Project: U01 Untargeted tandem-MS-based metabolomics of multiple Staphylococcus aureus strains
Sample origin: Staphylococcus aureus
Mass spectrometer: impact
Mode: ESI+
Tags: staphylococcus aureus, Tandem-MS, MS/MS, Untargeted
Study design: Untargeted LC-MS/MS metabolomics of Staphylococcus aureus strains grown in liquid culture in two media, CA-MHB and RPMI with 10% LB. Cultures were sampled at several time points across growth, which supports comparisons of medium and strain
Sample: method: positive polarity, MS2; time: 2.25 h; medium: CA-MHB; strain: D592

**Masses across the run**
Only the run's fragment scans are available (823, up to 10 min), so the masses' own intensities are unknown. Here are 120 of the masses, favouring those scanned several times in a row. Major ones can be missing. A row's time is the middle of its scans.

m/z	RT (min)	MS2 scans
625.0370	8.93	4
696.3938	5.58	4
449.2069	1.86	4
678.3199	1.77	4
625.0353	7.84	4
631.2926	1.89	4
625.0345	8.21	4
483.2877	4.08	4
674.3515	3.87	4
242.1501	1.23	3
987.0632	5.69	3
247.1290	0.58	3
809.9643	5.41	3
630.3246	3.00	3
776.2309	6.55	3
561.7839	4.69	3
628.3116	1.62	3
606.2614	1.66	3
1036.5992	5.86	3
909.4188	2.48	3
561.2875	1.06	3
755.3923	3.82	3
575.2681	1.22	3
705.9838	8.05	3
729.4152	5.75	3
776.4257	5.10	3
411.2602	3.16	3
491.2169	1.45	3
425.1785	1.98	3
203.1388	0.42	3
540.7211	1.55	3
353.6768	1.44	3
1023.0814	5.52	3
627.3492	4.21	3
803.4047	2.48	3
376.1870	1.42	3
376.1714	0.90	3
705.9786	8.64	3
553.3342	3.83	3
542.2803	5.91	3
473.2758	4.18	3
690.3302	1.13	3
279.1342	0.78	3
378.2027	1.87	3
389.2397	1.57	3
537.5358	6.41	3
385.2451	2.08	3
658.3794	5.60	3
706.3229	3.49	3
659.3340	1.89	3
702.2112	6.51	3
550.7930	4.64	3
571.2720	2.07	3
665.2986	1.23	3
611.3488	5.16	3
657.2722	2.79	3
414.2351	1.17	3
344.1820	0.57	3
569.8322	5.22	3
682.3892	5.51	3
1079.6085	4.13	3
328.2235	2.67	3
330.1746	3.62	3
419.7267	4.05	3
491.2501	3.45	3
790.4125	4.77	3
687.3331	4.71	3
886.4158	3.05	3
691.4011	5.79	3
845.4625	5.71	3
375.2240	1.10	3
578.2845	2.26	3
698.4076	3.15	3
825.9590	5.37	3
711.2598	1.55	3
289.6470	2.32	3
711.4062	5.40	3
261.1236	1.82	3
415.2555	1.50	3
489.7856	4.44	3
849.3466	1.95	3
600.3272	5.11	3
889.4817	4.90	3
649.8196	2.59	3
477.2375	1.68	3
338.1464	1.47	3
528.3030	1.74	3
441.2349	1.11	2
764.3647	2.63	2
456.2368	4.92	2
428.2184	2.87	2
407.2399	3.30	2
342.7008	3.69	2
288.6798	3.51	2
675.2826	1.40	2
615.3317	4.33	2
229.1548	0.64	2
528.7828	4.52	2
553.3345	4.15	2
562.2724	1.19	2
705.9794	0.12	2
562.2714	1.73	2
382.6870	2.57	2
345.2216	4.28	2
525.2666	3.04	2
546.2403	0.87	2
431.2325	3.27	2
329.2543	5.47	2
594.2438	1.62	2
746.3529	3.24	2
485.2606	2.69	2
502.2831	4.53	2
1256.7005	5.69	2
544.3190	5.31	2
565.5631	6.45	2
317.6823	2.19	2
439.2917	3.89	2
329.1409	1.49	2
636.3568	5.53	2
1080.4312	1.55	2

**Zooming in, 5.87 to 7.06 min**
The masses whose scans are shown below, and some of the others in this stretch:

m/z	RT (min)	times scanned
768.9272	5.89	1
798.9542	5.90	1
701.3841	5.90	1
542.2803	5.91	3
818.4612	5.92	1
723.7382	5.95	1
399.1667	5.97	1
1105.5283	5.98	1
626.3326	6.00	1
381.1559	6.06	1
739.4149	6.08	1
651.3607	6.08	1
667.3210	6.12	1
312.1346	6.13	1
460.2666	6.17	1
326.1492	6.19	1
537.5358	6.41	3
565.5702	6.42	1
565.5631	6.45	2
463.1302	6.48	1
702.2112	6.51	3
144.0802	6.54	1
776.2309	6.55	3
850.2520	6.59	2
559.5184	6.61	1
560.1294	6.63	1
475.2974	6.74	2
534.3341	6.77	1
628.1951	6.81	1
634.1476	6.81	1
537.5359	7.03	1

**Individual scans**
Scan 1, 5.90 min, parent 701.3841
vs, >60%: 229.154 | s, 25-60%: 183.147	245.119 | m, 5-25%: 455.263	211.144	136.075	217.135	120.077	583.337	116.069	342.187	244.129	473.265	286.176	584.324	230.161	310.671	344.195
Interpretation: Fragments with one fitting formula: 116.069 C5H10NO2+. Tentative formulas, best first: C38H52F3N4O5+ 0.18.

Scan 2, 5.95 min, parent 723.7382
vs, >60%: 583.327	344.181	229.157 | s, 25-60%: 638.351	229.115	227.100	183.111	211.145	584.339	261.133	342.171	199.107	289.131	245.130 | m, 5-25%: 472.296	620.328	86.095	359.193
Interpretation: Fragments with one fitting formula: 86.095 C5H12N+.

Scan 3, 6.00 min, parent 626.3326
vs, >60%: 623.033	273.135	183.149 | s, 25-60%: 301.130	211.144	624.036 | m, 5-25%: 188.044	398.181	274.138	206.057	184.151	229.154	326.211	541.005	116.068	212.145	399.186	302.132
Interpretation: Ion C31H44N7O7+, likely [M+H]+ of C31H43N7O7; structure open.
Peaks: 398.181 C20H24N5O4+; 229.154 C11H21N2O3+; 211.144 C11H19N2O2+; 188.044 C9H6N3O2+; 183.149 C10H19N2O+

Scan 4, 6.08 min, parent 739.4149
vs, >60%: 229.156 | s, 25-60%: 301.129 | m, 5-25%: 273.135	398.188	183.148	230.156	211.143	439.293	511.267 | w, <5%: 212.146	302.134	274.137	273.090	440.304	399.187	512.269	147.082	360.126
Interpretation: Ion C37H55N8O8+, likely [M+H]+ of C37H54N8O8; structure open.
Peaks: 211.143 C11H19N2O2+; 183.148 C10H19N2O+

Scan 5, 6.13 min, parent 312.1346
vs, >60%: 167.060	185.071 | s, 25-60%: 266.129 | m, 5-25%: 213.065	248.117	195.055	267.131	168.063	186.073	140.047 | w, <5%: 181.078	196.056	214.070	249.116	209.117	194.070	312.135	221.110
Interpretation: Tentatively CC(C)C(NC(=O)c1cc2c(cn1)[nH]c1ccccc12)C(=O)O (C17H17N3O3, [M+H]+).
Possible structures for C17H17N3O3 [M+H]+ (probability): 0.58 CC(C)C(NC(=O)c1cc2c(cn1)[nH]c1ccccc12)C(=O)O; 0.05 CC(C)C(NC(=O)c1nccc2c1[nH]c1ccccc12)C(=O)O (in silico); 0.37 none of these
Peaks: 312.135 precursor; 266.129 C16H16N3O+; 248.117 C16H14N3+; 213.065 C12H9N2O2+; 195.055 C12H7N2O+; 185.071 C11H9N2O+; 167.060 C11H7N2+

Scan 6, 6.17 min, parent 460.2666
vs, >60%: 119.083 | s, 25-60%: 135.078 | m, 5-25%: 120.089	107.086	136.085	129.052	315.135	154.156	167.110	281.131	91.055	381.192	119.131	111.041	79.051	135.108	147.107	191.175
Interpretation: Composition C26H38NO6+; not identified further. A better scan would help confirm this. Much of the strong signal is not assigned to this ion.

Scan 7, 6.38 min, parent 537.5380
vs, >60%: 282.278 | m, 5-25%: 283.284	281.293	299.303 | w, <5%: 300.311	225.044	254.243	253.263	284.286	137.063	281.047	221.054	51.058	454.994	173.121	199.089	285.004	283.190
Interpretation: Tentatively N-[2-(hexadecanoylamino)ethyl]hexadecanamide, CCCCCCCCCCCCCCCC(=O)NCCNC(=O)CCCCCCCCCCCCCCC or a related isomer (C34H68N2O2, [M+H]+).
Peaks: 299.303 C18H39N2O+; 282.278 C18H36NO+; 281.293 C18H37N2+

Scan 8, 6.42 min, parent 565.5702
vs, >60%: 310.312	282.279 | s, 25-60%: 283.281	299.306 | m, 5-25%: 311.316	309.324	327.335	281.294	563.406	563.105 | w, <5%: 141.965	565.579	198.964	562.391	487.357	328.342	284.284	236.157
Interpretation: Composition C36H73N2O2+; not identified further. A better scan would help confirm this.
Peaks: 327.335 C20H43N2O+; 309.324 C20H41N2+; 299.306 C18H39N2O+; 282.279 C18H36NO+; 281.294 C18H37N2+

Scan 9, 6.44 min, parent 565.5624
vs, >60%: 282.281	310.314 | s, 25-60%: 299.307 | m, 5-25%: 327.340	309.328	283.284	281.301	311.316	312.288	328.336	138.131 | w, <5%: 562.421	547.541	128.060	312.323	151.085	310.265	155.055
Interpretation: Composition C36H73N2O2+; not identified further. A better scan would help confirm this.

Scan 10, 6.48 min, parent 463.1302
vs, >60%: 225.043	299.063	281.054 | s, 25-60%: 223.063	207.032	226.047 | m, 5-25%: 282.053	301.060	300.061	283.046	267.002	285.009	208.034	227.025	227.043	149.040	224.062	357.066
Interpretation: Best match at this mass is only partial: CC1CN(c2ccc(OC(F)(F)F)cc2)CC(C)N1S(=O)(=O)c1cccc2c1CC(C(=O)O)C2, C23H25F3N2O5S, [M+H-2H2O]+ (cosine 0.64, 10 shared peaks).

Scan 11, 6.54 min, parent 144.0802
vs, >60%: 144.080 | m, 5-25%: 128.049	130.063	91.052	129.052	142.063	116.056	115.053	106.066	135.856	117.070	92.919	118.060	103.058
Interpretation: Composition C10H10N+; not identified further.

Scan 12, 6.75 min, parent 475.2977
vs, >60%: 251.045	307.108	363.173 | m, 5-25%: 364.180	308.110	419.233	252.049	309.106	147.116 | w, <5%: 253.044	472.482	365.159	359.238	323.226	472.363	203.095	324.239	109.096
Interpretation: Ion C28H44O4P+, likely [M+H]+ of C28H43O4P; structure open. Class: Organic phosphoric acids and derivatives.
Peaks: 419.233 C24H36O4P+; 363.173 C20H28O4P+; 307.108 C16H20O4P+; 251.045 C12H12O4P+; 147.116 C11H15+

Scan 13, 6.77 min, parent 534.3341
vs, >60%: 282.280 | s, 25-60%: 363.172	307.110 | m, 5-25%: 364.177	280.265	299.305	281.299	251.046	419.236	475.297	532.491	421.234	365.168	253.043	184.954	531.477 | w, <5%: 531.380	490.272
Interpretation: Composition C30H49NO5P+; not identified further. A better scan would help confirm this.
Peaks: 490.272 C27H41NO5P+; 475.297 C28H44O4P+; 363.172 C20H28O4P+; 307.110 C16H20O4P+; 282.280 C18H36NO+

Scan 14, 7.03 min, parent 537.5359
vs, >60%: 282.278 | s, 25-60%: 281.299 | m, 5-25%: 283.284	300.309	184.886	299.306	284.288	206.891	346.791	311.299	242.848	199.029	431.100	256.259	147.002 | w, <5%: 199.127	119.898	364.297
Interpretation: Tentatively N-[2-(hexadecanoylamino)ethyl]hexadecanamide, CCCCCCCCCCCCCCCC(=O)NCCNC(=O)CCCCCCCCCCCCCCC or a related isomer (C34H68N2O2, [M+H]+). A better scan would help confirm this.
Peaks: 299.306 C18H39N2O+; 282.278 C18H36NO+

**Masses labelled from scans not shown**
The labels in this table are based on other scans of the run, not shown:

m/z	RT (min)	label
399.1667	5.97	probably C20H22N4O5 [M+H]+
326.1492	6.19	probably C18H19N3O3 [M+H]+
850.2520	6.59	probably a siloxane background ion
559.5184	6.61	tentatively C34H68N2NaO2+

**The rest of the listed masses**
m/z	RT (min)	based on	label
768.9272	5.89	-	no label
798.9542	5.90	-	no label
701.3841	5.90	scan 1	no label
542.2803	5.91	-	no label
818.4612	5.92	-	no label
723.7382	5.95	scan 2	no label
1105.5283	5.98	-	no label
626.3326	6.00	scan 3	probably C31H43N7O7 [M+H]+
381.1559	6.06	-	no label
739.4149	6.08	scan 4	probably C37H54N8O8 [M+H]+
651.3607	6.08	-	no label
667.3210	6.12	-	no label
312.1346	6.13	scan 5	tentatively CC(C)C(NC(=O)c1cc2c(cn1)[nH]c1ccccc12)C(=O)O, C17H17N3O3 [M+H]+
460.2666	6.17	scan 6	probably C26H38NO6+ (the spectrum may be mixed)
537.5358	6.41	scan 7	tentatively N-[2-(hexadecanoylamino)ethyl]hexadecanamide or an isomer, C34H68N2O2 [M+H]+, usually a lab contaminant
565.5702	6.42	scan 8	probably C36H73N2O2+
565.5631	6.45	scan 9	probably C36H73N2O2+
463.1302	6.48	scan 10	no label
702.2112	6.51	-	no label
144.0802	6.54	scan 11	probably C10H10N+
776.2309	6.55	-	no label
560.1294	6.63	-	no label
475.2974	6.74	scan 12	probably C28H43O4P [M+H]+
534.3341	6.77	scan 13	probably C30H49NO5P+
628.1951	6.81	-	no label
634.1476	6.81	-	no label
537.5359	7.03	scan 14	tentatively N-[2-(hexadecanoylamino)ethyl]hexadecanamide or an isomer, C34H68N2O2 [M+H]+, usually a lab contaminant